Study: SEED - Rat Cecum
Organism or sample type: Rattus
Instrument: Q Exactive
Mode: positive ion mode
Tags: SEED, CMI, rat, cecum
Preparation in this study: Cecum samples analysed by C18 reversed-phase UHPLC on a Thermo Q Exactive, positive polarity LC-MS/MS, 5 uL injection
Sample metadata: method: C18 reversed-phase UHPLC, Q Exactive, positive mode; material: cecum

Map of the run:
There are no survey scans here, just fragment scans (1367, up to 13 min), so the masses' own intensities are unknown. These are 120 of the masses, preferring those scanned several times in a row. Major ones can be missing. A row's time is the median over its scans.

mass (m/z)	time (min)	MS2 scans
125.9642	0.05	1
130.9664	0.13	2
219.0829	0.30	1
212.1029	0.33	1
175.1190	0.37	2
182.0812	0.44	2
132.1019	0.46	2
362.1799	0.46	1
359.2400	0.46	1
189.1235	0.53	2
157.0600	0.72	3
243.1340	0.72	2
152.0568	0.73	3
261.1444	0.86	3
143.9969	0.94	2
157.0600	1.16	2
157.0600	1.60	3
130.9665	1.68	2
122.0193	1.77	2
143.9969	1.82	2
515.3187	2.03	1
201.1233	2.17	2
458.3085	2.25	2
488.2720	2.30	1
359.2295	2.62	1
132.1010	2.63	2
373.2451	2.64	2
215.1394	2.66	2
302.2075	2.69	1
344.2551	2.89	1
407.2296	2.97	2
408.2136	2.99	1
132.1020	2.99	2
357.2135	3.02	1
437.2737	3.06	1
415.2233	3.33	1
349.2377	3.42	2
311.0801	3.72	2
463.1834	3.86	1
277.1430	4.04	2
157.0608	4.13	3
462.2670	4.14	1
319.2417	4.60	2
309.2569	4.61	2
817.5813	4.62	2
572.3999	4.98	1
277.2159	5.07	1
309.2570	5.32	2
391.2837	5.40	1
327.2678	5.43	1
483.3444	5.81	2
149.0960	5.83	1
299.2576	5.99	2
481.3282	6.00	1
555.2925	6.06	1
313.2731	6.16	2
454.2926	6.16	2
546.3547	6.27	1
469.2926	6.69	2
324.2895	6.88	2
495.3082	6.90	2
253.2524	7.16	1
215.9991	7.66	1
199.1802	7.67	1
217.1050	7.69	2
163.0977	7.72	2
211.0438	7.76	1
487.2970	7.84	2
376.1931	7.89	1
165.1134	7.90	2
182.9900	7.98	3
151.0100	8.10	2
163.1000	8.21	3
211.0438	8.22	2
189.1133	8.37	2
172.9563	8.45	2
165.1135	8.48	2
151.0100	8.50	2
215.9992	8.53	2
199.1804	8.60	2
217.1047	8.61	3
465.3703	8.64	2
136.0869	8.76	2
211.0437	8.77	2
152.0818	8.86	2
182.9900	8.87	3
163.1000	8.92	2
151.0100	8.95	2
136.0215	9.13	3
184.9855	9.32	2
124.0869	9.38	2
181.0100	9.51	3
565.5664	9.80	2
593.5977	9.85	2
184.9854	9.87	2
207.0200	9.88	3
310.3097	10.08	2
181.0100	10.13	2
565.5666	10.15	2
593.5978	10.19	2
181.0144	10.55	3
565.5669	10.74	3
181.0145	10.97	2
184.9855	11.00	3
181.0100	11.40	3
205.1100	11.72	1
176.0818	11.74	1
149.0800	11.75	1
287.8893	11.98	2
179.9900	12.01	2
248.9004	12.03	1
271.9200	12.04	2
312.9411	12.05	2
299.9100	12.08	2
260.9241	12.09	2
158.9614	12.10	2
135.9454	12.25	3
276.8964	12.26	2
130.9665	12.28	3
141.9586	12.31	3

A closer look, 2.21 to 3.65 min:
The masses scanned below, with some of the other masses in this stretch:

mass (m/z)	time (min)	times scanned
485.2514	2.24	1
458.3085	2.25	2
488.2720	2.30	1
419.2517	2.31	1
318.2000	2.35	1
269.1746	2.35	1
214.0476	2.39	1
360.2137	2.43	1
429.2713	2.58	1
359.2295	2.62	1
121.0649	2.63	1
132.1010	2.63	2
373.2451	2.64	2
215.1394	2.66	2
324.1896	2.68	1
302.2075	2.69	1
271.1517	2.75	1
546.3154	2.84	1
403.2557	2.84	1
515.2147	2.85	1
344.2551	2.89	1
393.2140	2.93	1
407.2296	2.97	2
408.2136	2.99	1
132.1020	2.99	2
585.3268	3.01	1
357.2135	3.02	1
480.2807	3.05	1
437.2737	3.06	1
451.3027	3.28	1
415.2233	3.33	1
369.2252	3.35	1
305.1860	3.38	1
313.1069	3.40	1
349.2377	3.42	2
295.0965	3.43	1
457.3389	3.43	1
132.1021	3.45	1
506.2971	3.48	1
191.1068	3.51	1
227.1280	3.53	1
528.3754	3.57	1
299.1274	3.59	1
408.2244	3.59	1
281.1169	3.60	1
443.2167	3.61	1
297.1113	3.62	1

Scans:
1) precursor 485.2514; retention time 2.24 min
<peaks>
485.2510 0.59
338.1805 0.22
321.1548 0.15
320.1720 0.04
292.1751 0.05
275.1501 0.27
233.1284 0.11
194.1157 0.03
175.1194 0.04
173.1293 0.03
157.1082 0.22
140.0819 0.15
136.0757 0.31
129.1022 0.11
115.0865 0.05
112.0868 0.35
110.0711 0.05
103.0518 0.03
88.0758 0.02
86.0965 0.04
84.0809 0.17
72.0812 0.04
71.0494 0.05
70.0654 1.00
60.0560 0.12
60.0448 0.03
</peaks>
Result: [M+H]+ of C24H32N6O5; probably Arg-Tyr-Phe, NC(N)=NCCCC(N)C(=O)NC(Cc1ccc(O)cc1)C(=O)NC(Cc1ccccc1)C(=O)O or a near isomer. Estimated probability 0.71. Class: Polypeptides.
Annotated peaks:
  485.2510: C24H33N6O5+ (precursor)
  321.1548: C15H21N4O4+
  275.1501: C14H19N4O2+
  233.1284: C13H17N2O2+
  157.1082: C6H13N4O+
  140.0819: C6H10N3O+
  136.0757: C8H10NO+
  129.1022: C6H13N2O+
  115.0865: C5H11N2O+
  112.0868: C5H10N3+
  110.0711: C5H8N3+
  86.0965: C5H12N+
  84.0809: C5H10N+
  71.0494: C4H7O+
  70.0654: C4H8N+

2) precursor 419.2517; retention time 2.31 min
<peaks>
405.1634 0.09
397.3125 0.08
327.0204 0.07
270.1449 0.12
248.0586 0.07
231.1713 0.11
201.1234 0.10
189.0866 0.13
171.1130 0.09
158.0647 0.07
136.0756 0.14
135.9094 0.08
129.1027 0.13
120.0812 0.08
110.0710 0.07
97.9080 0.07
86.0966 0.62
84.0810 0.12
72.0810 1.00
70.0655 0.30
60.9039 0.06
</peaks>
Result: Tentative composition C18H35N4O7+. A better scan would help confirm this. Estimated probability 0.55.
Annotated peaks:
  270.1449: C12H20N3O4+
  231.1713: C11H23N2O3+
  201.1234: C9H17N2O3+
  189.0866: C7H13N2O4+
  171.1130: C8H15N2O2+
  136.0756: C8H10NO+
  129.1027: C6H13N2O+
  120.0812: C8H10N+
  110.0710: C5H8N3+
  86.0966: C5H12N+
  84.0810: C5H10N+
  72.0810: C4H10N+
  70.0655: C4H8N+
Ranked candidates for C18H34N4O7 [M+H]+:
  CC(C)CC(NC(=O)C(NC(=O)C(NC(=O)C(N)CO)C(C)O)C(C)C)C(=O)O, p=12%
  something else, p=88%

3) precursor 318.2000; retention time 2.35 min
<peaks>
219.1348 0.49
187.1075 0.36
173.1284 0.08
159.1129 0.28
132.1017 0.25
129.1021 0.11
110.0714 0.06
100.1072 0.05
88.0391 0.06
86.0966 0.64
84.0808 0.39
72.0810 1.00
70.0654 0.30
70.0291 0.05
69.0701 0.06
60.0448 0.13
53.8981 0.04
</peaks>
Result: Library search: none. No confident formula. Low-mass fragments fit 132.1017 C6H14NO2+, 110.0714 C5H8N3+, 88.0391 C3H6NO2+, 86.0966 C5H12N+, 84.0808 C5H10N+, 72.0810 C4H10N+, 70.0654 C4H8N+, 70.0291 C3H4NO+, 69.0701 C5H9+, 60.0448 C2H6NO+. Possible markers: 86.0966 (leucine or isoleucine immonium), 84.0808 (lysine or pipecolate immonium), 70.0654 (proline immonium).

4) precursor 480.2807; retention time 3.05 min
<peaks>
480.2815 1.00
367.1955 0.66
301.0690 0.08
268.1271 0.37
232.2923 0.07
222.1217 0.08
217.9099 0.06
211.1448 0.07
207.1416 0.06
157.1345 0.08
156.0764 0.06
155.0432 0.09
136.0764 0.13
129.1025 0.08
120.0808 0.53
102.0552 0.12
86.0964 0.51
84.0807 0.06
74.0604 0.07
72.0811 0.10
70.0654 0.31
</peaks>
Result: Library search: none. No confident formula. Low-mass fragments fit 156.0764 C6H10N3O2+, 136.0764 C8H10NO+, 129.1025 C6H13N2O+, 120.0808 C8H10N+, 102.0552 C4H8NO2+, 86.0964 C5H12N+, 84.0807 C5H10N+, 74.0604 C3H8NO+, 72.0811 C4H10N+, 70.0654 C4H8N+. Possible markers: 136.0764 (tyrosine immonium), 120.0808 (phenylalanine immonium), 86.0964 (leucine or isoleucine immonium).

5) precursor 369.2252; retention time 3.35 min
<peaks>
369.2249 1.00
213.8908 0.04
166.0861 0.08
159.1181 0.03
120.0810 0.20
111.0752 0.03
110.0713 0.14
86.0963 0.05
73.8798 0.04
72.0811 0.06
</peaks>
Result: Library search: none. No confident formula. Low-mass fragments fit 120.0810 C8H10N+, 110.0713 C5H8N3+, 86.0963 C5H12N+, 72.0811 C4H10N+. Possible markers: 120.0810 (phenylalanine immonium), 110.0713 (histidine immonium), 86.0963 (leucine or isoleucine immonium).

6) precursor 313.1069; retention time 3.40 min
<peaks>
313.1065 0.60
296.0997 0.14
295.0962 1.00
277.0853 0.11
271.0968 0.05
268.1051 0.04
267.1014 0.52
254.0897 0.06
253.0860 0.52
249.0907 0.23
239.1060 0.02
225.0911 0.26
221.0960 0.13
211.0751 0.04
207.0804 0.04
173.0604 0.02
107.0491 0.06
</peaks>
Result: Ion C18H17O5+, likely [M+H]+ of C18H16O5; structure open. Estimated probability 0.90.
Annotated peaks:
  313.1065: C18H17O5+ (precursor)
  295.0962: C18H15O4+ (loss of H2O)
  277.0853: C18H13O3+ (loss of 2 H2O)
  271.0968: C16H15O4+ (loss of C2H2O)
  267.1014: C17H15O3+ (loss of CH2O2)
  253.0860: C16H13O3+ (loss of C2H4O2)
  249.0907: C17H13O2+ (loss of CH2O2 + H2O)
  225.0911: C15H13O2+ (loss of C3H4O3)
  221.0960: C16H13O+ (loss of C2H4O4)
  107.0491: C7H7O+

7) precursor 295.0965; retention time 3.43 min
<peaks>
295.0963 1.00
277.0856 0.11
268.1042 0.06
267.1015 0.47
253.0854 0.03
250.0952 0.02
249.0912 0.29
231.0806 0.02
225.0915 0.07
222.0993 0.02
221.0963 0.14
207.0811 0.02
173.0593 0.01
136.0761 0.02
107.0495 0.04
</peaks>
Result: Comes out with scan 6, and the two masses fit one molecule, C18H16O5, as [M+H]+ there and [M+H-H2O]+ here. So this ion is probably C18H15O4+.
Annotated peaks:
  295.0963: C18H15O4+ (precursor)
  277.0856: C18H13O3+ (loss of H2O)
  267.1015: C17H15O3+ (loss of CO)
  253.0854: C16H13O3+ (loss of C2H2O)
  249.0912: C17H13O2+ (loss of CH2O2)
  231.0806: C17H11O+ (loss of CH2O2 + H2O)
  225.0915: C15H13O2+ (loss of C3H2O2)
  221.0963: C16H13O+ (loss of C2H2O3)
  207.0811: C15H11O+ (loss of C3H4O3)
  107.0495: C7H7O+

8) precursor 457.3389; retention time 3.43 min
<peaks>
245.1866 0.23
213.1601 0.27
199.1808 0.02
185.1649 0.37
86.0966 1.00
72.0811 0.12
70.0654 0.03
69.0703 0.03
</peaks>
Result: The ion is C23H45N4O5+. Estimated probability 1.00.
Annotated peaks:
  245.1866: C12H25N2O3+
  213.1601: C11H21N2O2+
  185.1649: C10H21N2O+
  86.0966: C5H12N+
  72.0811: C4H10N+

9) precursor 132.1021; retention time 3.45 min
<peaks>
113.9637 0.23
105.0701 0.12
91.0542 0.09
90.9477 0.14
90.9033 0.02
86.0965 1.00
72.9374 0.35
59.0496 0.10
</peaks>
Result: Ion C6H14NO2+, likely [M+H]+ of C6H13NO2; structure open. Estimated probability 0.94. Class: Carboxylic acids and derivatives.
Annotated peaks:
  86.0965: C5H12N+ (loss of CH2O2)
  59.0496: C3H7O+ (loss of C3H7NO)
Ranked candidates for C6H13NO2 [M+H]+:
  Isoleucine, CCC(C)C(N)C(=O)O, p=49%
  Leucine, CC(C)CC(N)C(=O)O, p=6%
  something else, p=45%

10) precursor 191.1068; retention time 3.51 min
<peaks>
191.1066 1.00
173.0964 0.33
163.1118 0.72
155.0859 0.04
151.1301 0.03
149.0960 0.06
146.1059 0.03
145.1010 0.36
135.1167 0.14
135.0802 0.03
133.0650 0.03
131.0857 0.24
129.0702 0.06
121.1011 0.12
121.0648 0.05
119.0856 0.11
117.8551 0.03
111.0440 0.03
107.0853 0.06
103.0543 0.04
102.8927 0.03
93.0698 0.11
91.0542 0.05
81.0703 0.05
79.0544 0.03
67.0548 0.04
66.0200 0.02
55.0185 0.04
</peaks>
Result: The ion is C12H15O2+. Estimated probability 1.00.
Annotated peaks:
  191.1066: C12H15O2+ (precursor)
  173.0964: C12H13O+ (loss of H2O)
  163.1118: C11H15O+ (loss of CO)
  155.0859: C12H11+ (loss of 2 H2O)
  149.0960: C10H13O+ (loss of C2H2O)
  145.1010: C11H13+ (loss of CH2O2)
  135.1167: C10H15+ (loss of C2O2)
  135.0802: C9H11O+ (loss of C3H4O)
  133.0650: C9H9O+ (loss of C3H6O)
  131.0857: C10H11+ (loss of C2H4O2)
  129.0702: C10H9+ (loss of C2H6O2)
  121.1011: C9H13+ (loss of C3H2O2)
  121.0648: C8H9O+ (loss of C4H6O)
  119.0856: C9H11+ (loss of C3H4O2)
  111.0440: C6H7O2+ (loss of C6H8)
  107.0853: C8H11+ (loss of C4H4O2)
  103.0543: C8H7+ (loss of C4H8O2)
  93.0698: C7H9+ (loss of C5H6O2)
  91.0542: C7H7+
  81.0703: C6H9+
  79.0544: C6H7+
  67.0548: C5H7+
  55.0185: C3H3O+

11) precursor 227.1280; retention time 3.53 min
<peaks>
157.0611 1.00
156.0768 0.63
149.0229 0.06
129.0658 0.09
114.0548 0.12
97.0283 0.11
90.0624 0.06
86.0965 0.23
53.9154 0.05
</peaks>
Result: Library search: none. No confident formula. Low-mass fragments fit 157.0611 C6H9N2O3+, 156.0768 C6H10N3O2+, 97.0283 C5H5O2+, 86.0965 C5H12N+. Possible markers: 86.0965 (leucine or isoleucine immonium).

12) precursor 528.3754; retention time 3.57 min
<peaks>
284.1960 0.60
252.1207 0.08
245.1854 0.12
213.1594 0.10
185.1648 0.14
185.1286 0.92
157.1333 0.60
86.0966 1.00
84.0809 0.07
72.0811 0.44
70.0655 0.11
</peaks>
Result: The ion is C26H50N5O6+. Estimated probability 1.00. Class: Carboxylic acids and derivatives.
Annotated peaks:
  284.1960: C14H26N3O3+
  245.1854: C12H25N2O3+
  213.1594: C11H21N2O2+
  185.1648: C10H21N2O+
  185.1286: C9H17N2O2+
  157.1333: C8H17N2O+
  86.0966: C5H12N+
  84.0809: C5H10N+
  72.0811: C4H10N+
  70.0655: C4H8N+

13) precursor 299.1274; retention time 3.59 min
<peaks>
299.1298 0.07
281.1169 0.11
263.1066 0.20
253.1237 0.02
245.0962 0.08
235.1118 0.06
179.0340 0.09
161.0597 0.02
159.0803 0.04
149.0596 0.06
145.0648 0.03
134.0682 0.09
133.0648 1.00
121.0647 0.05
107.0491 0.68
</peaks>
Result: Neutral formula C18H18O4 ([M+H]+); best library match Enterolactone, SMILES c1(CC2COC(=O)C2Cc2cccc(O)c2)cccc(O)c1. Regioisomers cannot be ruled out by MS2. Compound class: Lignans, neolignans and related compounds > Furanoid lignans.
Annotated peaks:
  299.1298: C18H19O4+ (precursor)
  281.1169: C18H17O3+ (loss of H2O)
  263.1066: C18H15O2+ (loss of 2 H2O)
  245.0962: C18H13O+ (loss of 3 H2O)
  235.1118: C17H15O+ (loss of CH2O2 + H2O)
  161.0597: C10H9O2+
  159.0803: C11H11O+
  149.0596: C9H9O2+
  145.0648: C10H9O+
  133.0648: C9H9O+
  121.0647: C8H9O+
  107.0491: C7H7O+ from *Cc1cccc(O)c1

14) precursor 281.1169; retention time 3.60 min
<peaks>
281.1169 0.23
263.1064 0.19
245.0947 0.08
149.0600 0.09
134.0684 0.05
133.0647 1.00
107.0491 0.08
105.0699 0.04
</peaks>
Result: Comes out with scan 13, and the two masses fit one molecule, C18H18O4, as [M+H]+ there and [M+H-H2O]+ here. The ion is then C18H17O3+.
Annotated peaks:
  281.1169: C18H17O3+ (precursor)
  263.1064: C18H15O2+ (loss of H2O)
  149.0600: C9H9O2+
  133.0647: C9H9O+
  107.0491: C7H7O+
  105.0699: C8H9+

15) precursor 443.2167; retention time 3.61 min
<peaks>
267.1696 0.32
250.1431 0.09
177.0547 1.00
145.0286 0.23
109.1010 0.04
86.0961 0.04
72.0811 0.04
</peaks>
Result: The ion is C24H31N2O6+. Estimated probability 0.95. Class: Cinnamic acids and derivatives.
Annotated peaks:
  267.1696: C14H23N2O3+
  250.1431: C14H20NO3+
  177.0547: C10H9O3+
  145.0286: C9H5O2+
  86.0961: C5H12N+
  72.0811: C4H10N+

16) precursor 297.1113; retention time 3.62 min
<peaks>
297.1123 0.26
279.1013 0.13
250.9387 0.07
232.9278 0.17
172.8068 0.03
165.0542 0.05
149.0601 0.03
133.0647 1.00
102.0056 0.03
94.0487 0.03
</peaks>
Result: The ion is C18H17O4+. Estimated probability 1.00.
Annotated peaks:
  297.1123: C18H17O4+ (precursor)
  279.1013: C18H15O3+ (loss of H2O)
  165.0542: C9H9O3+
  133.0647: C9H9O+

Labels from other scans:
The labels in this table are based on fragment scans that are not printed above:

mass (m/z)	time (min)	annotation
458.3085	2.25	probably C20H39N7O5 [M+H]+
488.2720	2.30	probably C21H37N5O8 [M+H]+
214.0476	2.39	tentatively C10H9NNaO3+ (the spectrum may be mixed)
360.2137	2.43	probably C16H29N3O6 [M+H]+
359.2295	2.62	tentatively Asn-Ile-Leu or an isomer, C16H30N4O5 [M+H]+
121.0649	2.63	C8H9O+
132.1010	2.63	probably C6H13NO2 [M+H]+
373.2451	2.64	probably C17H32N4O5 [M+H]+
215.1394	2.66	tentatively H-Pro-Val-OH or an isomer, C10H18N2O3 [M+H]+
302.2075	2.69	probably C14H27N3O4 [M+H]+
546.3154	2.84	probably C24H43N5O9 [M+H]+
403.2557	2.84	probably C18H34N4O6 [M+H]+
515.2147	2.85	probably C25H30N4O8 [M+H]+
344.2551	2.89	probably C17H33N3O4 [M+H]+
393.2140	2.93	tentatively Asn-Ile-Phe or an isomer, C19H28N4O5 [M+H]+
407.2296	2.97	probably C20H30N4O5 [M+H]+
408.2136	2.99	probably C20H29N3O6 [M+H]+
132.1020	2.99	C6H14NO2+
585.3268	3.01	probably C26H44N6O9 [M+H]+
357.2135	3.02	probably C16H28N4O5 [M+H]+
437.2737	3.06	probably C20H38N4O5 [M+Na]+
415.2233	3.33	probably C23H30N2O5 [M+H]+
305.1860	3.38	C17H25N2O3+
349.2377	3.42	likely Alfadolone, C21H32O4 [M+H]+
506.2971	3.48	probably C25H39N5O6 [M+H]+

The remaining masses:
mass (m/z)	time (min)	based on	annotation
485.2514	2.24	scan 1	likely Arg-Tyr-Phe or an isomer, C24H32N6O5 [M+H]+
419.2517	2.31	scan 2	tentatively C18H35N4O7+
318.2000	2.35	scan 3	unassigned
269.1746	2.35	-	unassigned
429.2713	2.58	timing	probably [2M+H]+ of the molecule that gives 215.1394 (tentatively H-Pro-Val-OH or an isomer)
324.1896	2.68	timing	probably [M+Na]+ of the molecule that gives 302.2075 (C14H27N3O4)
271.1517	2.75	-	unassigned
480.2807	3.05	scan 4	unassigned
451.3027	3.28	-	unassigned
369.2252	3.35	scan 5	unassigned
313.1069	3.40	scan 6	probably C18H16O5 [M+H]+
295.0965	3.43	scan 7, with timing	probably [M+H-H2O]+ of the molecule that gives 313.1069 (C18H16O5)
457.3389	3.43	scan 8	C23H45N4O5+
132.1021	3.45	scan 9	probably C6H13NO2 [M+H]+
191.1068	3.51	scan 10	C12H15O2+
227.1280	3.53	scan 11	unassigned
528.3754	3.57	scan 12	C26H50N5O6+
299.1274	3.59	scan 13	putatively Enterolactone, C18H18O4 [M+H]+
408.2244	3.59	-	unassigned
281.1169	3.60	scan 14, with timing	probably [M+H-H2O]+ of the molecule that gives 299.1274 (putatively Enterolactone)
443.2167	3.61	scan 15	C24H31N2O6+
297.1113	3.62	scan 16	C18H17O4+

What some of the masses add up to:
- At 2.66 min, 2 masses probably come from one molecule, tentatively H-Pro-Val-OH or an isomer (C10H18N2O3): 215.1394 [M+H]+ and 429.2713 [2M+H]+.
- At 2.69 min, 2 masses probably come from one molecule, C14H27N3O4: 302.2075 [M+H]+ and 324.1896 [M+Na]+.
- At 3.40 min, 2 masses probably come from one molecule, C18H16O5: 313.1069 [M+H]+ and 295.0965 [M+H-H2O]+.
- At 3.59 min, 2 masses probably come from one molecule, putatively Enterolactone (C18H18O4): 299.1274 [M+H]+ and 281.1169 [M+H-H2O]+.